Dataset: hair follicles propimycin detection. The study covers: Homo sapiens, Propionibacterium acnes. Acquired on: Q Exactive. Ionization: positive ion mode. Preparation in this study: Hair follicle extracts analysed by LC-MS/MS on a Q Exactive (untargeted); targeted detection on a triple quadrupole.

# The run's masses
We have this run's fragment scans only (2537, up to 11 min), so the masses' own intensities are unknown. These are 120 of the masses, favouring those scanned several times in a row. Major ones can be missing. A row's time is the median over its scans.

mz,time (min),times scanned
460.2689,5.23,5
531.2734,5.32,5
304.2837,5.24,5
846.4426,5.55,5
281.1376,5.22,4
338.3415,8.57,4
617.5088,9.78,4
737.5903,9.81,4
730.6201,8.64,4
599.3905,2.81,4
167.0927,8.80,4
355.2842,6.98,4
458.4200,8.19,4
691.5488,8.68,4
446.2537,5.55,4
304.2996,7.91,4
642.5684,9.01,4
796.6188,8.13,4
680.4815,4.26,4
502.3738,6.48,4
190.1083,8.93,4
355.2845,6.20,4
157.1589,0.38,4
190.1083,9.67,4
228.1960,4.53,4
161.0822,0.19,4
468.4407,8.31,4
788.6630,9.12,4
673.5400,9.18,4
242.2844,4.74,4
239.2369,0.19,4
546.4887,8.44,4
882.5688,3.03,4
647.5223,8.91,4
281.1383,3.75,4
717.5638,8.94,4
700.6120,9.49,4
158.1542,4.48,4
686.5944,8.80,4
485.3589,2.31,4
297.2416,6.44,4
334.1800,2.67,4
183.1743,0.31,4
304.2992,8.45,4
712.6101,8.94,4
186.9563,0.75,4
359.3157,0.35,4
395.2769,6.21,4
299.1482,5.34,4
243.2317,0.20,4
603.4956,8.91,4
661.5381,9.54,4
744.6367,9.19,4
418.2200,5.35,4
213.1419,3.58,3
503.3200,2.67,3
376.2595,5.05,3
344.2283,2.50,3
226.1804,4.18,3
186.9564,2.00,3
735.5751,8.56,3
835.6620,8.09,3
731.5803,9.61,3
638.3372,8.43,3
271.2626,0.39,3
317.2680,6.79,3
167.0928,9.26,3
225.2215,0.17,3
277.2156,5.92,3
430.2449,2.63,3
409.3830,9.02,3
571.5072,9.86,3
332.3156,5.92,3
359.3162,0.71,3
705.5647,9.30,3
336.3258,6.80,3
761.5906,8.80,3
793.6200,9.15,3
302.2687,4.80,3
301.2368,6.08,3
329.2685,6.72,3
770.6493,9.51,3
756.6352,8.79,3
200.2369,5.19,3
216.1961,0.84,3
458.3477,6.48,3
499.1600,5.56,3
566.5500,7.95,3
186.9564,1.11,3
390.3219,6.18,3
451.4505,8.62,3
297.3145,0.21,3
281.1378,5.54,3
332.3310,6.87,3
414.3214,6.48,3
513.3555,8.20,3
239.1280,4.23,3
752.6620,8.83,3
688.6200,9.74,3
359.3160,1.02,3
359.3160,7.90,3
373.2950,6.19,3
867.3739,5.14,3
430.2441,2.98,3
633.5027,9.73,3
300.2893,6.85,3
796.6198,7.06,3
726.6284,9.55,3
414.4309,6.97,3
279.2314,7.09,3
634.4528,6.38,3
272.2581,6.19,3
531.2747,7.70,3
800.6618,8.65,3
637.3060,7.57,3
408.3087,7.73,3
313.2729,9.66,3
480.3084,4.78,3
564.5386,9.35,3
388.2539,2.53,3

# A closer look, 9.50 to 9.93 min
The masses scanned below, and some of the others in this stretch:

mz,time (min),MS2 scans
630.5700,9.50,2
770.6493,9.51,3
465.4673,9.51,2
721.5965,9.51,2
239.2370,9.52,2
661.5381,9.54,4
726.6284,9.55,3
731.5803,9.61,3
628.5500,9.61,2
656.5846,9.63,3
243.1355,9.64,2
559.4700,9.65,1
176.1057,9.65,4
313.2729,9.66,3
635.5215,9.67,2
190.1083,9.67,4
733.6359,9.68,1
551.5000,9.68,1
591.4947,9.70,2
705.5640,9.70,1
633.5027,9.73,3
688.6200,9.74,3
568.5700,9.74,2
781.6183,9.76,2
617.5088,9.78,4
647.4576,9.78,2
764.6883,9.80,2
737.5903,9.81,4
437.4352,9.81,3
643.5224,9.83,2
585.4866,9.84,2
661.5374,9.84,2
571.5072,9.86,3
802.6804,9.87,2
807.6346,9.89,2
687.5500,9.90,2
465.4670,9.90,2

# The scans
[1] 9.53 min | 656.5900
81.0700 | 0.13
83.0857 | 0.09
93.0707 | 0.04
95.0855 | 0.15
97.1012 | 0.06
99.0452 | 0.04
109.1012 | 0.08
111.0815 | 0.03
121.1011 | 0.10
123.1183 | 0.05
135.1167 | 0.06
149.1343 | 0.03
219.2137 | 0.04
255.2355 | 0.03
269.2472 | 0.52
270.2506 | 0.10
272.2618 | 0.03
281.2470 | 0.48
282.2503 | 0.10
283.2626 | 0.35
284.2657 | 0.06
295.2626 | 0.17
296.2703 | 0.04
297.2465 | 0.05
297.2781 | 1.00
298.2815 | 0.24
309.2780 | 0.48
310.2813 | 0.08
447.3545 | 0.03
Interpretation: Fragments with one fitting formula: 109.1012 C8H13+, 97.1012 C7H13+, 95.0855 C7H11+, 83.0857 C6H11+, 81.0700 C6H9+.

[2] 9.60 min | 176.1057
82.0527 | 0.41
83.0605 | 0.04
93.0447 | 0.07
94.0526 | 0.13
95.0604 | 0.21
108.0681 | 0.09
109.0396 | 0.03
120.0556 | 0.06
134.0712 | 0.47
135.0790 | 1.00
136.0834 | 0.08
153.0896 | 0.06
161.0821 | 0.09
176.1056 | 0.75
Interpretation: Not annotated.

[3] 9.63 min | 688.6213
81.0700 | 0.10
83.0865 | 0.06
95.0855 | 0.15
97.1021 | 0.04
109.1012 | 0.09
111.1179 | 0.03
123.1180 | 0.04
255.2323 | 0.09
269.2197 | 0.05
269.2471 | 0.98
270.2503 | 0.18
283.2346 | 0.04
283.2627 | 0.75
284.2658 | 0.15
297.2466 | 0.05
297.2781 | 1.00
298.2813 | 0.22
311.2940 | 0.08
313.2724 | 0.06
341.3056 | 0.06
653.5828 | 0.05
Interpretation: Fragments with one fitting formula: 109.1012 C8H13+, 95.0855 C7H11+, 83.0865 C6H11+, 81.0700 C6H9+. Tentative formulas, best first: C44H82NO4+, score 0.48.

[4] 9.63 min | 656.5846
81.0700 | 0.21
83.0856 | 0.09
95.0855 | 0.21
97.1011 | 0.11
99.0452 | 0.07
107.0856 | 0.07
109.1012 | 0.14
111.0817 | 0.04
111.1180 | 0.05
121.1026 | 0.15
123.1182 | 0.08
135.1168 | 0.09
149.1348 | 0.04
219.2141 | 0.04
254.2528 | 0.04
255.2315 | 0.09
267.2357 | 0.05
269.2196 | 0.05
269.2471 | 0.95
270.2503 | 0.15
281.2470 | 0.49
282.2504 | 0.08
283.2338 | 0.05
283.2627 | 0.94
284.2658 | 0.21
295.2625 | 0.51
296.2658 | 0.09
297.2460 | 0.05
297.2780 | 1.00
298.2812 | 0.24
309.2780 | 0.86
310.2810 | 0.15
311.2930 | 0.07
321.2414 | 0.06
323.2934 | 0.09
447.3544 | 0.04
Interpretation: Ion formula probably C39H78NO6+. Confidence 0.53.
Peaks: 323.2934 C21H39O2+; 321.2414 C20H33O3+; 311.2930 C20H39O2+; 309.2780 C20H37O2+; 297.2780 C19H37O2+; 295.2625 C19H35O2+; 283.2627 C18H35O2+; 281.2470 C18H33O2+; 269.2471 C17H33O2+; 255.2315 C16H31O2+; 109.1012 C8H13+; 107.0856 C8H11+; 97.1011 C7H13+; 95.0855 C7H11+; 83.0856 C6H11+; 81.0700 C6H9+

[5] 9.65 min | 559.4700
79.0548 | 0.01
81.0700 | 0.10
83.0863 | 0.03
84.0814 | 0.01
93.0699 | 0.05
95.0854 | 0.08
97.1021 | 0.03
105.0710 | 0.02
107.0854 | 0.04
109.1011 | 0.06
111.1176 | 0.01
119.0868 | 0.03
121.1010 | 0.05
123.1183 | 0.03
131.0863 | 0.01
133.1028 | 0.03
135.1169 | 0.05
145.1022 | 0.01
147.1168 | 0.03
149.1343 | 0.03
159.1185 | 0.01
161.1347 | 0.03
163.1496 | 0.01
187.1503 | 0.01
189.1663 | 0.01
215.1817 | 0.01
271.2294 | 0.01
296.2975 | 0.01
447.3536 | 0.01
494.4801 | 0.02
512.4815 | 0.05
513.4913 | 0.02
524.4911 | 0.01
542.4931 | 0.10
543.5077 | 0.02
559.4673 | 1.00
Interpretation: Fragments with one fitting formula: 147.1168 C11H15+, 131.0863 C10H11+, 111.1176 C8H15+, 109.1011 C8H13+, 107.0854 C8H11+, 97.1021 C7H13+, 95.0854 C7H11+, 93.0699 C7H9+, 84.0814 C5H10N+, 83.0863 C6H11+, 81.0700 C6H9+, 79.0548 C6H7+.

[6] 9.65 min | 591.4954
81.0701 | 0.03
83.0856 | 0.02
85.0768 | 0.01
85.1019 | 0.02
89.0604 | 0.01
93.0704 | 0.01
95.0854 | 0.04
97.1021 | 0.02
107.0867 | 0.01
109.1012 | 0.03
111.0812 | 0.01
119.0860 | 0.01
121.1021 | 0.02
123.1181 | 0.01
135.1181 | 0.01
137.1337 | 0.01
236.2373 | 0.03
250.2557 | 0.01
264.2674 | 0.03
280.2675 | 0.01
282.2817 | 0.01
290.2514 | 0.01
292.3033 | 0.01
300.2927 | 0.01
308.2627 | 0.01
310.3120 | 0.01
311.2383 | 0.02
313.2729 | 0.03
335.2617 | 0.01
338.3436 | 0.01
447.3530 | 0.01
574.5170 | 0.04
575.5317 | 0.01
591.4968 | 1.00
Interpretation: Ion formula probably C35H68NaO5+.

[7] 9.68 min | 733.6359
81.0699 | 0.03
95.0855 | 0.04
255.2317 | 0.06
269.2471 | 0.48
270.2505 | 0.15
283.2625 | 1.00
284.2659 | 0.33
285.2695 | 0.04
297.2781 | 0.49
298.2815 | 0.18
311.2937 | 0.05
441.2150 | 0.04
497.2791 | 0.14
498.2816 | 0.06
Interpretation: Tentative formulas, best first: C46H85O6+, score 0.20.

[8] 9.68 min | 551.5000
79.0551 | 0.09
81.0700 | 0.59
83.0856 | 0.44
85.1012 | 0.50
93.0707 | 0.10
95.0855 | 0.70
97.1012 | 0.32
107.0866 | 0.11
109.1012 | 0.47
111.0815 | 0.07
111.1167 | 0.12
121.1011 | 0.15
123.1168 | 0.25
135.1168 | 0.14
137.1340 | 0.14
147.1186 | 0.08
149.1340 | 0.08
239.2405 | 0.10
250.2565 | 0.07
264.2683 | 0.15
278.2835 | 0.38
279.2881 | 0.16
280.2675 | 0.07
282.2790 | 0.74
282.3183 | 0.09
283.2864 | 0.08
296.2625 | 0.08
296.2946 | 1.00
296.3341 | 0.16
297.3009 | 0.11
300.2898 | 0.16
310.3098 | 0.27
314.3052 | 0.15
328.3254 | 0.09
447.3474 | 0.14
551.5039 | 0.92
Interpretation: Ion formula probably C35H67O4+. A better scan would help confirm this.

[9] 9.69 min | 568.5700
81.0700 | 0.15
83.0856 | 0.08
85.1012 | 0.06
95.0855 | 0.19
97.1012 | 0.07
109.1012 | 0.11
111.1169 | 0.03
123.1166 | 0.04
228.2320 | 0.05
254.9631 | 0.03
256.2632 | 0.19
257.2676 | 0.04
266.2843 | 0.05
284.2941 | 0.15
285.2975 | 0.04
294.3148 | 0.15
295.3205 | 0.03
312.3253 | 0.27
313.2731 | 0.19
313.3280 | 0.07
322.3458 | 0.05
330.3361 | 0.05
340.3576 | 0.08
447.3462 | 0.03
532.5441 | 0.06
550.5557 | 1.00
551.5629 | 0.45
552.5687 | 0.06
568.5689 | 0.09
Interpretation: Fragments with one fitting formula: 109.1012 C8H13+, 97.1012 C7H13+, 95.0855 C7H11+, 85.1012 C6H13+, 83.0856 C6H11+, 81.0700 C6H9+. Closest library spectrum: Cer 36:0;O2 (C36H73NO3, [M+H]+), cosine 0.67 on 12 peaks; too weak to name it.

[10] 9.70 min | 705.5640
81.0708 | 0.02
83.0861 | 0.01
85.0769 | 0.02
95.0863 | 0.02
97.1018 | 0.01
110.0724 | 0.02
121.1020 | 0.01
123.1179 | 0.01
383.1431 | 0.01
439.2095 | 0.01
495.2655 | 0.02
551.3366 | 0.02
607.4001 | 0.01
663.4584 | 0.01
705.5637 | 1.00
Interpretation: Fragments with one fitting formula: 97.1018 C7H13+, 95.0863 C7H11+, 85.0769 C4H9N2+, 83.0861 C6H11+, 81.0708 C6H9+.

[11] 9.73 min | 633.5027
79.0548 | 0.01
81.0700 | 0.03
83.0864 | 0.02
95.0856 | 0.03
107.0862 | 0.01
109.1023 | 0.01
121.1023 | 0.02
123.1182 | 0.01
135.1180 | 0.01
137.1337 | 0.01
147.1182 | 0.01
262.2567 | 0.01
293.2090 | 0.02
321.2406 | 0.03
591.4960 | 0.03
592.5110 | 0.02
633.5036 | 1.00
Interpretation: Likely formula C37H70O6 ([M+Na]+, ion C37H70NaO6+). A better scan would help confirm this. Confidence 0.76.
Peaks: 633.5036 C37H70NaO6+ (precursor); 591.4960 C35H68NaO5+ loss of C2H2O; 293.2090 C16H30NaO3+; 107.0862 C8H11+; 95.0856 C7H11+; 83.0864 C6H11+; 81.0700 C6H9+; 79.0548 C6H7+

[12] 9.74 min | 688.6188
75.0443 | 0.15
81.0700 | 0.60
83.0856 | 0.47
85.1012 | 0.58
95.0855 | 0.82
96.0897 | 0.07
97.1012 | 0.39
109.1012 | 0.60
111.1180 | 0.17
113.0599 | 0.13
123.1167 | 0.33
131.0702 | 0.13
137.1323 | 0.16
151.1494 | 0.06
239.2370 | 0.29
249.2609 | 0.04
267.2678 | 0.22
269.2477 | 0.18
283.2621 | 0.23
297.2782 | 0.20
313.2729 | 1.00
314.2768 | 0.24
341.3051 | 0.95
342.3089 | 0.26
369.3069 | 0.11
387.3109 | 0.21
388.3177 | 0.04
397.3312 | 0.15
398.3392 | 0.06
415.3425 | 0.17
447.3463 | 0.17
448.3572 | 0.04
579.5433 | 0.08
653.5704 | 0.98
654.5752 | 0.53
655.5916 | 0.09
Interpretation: Fragments with one fitting formula: 137.1323 C10H17+, 113.0599 C6H9O2+, 109.1012 C8H13+, 97.1012 C7H13+, 95.0855 C7H11+, 85.1012 C6H13+, 83.0856 C6H11+, 81.0700 C6H9+, 75.0443 C3H7O2+.

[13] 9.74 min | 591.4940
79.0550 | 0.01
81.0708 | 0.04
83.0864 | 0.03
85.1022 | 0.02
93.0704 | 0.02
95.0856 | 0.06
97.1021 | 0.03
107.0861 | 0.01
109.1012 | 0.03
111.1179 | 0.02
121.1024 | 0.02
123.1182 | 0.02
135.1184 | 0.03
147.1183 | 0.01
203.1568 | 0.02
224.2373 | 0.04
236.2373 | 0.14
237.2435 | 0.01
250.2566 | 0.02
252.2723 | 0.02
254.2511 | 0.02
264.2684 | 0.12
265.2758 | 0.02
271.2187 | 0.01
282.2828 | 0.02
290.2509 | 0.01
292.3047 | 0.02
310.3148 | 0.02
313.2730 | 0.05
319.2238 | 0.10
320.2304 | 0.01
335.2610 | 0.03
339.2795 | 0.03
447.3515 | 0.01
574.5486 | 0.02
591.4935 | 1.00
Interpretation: Ion formula probably C35H68NaO5+. Another ion of the same compound would help confirm this.

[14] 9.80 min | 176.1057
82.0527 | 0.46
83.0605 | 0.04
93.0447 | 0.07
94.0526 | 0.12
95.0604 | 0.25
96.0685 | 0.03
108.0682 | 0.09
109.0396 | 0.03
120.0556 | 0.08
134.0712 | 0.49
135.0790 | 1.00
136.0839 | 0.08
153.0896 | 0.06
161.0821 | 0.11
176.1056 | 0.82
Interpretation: No annotation.

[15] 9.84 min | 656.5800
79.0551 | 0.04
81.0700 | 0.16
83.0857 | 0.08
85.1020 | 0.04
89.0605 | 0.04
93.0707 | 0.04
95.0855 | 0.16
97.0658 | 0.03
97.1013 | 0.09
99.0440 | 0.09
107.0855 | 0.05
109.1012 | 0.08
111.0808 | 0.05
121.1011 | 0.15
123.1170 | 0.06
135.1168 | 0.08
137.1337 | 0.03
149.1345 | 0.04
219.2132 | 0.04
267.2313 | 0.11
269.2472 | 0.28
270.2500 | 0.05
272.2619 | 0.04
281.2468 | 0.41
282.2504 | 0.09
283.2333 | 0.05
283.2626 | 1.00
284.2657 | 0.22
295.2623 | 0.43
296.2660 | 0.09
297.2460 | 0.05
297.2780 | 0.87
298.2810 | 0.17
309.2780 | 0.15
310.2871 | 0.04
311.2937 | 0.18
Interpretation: Ion formula probably C39H78NO6+. Confidence 0.53.
Peaks: 311.2937 C20H39O2+; 309.2780 C20H37O2+; 297.2780 C19H37O2+; 295.2623 C19H35O2+; 283.2626 C18H35O2+; 281.2468 C18H33O2+; 269.2472 C17H33O2+; 267.2313 C17H31O2+; 111.0808 C7H11O+; 109.1012 C8H13+; 107.0855 C8H11+; 99.0440 C5H7O2+; 97.1013 C7H13+; 95.0855 C7H11+; 93.0707 C7H9+; 85.1020 C6H13+; 83.0857 C6H11+; 81.0700 C6H9+; 79.0551 C6H7+

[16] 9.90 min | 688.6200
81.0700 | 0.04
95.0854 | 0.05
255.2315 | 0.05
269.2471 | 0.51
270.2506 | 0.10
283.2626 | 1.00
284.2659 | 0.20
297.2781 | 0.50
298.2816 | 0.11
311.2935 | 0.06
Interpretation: Tentative formulas, best first: C44H82NO4+, score 0.30.

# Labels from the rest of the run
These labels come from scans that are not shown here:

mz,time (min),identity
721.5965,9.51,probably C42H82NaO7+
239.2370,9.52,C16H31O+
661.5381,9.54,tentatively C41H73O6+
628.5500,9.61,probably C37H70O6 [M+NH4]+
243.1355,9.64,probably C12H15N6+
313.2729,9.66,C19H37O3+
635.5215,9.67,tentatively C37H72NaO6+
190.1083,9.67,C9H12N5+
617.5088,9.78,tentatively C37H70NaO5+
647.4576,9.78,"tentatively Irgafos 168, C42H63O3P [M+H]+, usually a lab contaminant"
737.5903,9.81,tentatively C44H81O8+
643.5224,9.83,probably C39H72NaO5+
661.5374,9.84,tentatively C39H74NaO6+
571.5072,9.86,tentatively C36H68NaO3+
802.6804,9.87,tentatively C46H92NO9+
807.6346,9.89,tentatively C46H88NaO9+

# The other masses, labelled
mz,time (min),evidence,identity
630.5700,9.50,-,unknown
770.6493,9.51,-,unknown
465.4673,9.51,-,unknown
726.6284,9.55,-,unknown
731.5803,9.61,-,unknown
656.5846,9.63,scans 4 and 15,tentatively C39H78NO6+
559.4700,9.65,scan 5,unknown
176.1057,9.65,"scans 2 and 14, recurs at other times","unknown (perhaps background, or a peak's tail)"
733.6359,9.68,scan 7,unknown
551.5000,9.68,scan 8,tentatively C35H67O4+
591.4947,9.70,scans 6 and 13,tentatively C35H68NaO5+
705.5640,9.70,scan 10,unknown
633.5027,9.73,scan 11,probably C37H70O6 [M+Na]+
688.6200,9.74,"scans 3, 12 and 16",unknown
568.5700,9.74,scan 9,unknown
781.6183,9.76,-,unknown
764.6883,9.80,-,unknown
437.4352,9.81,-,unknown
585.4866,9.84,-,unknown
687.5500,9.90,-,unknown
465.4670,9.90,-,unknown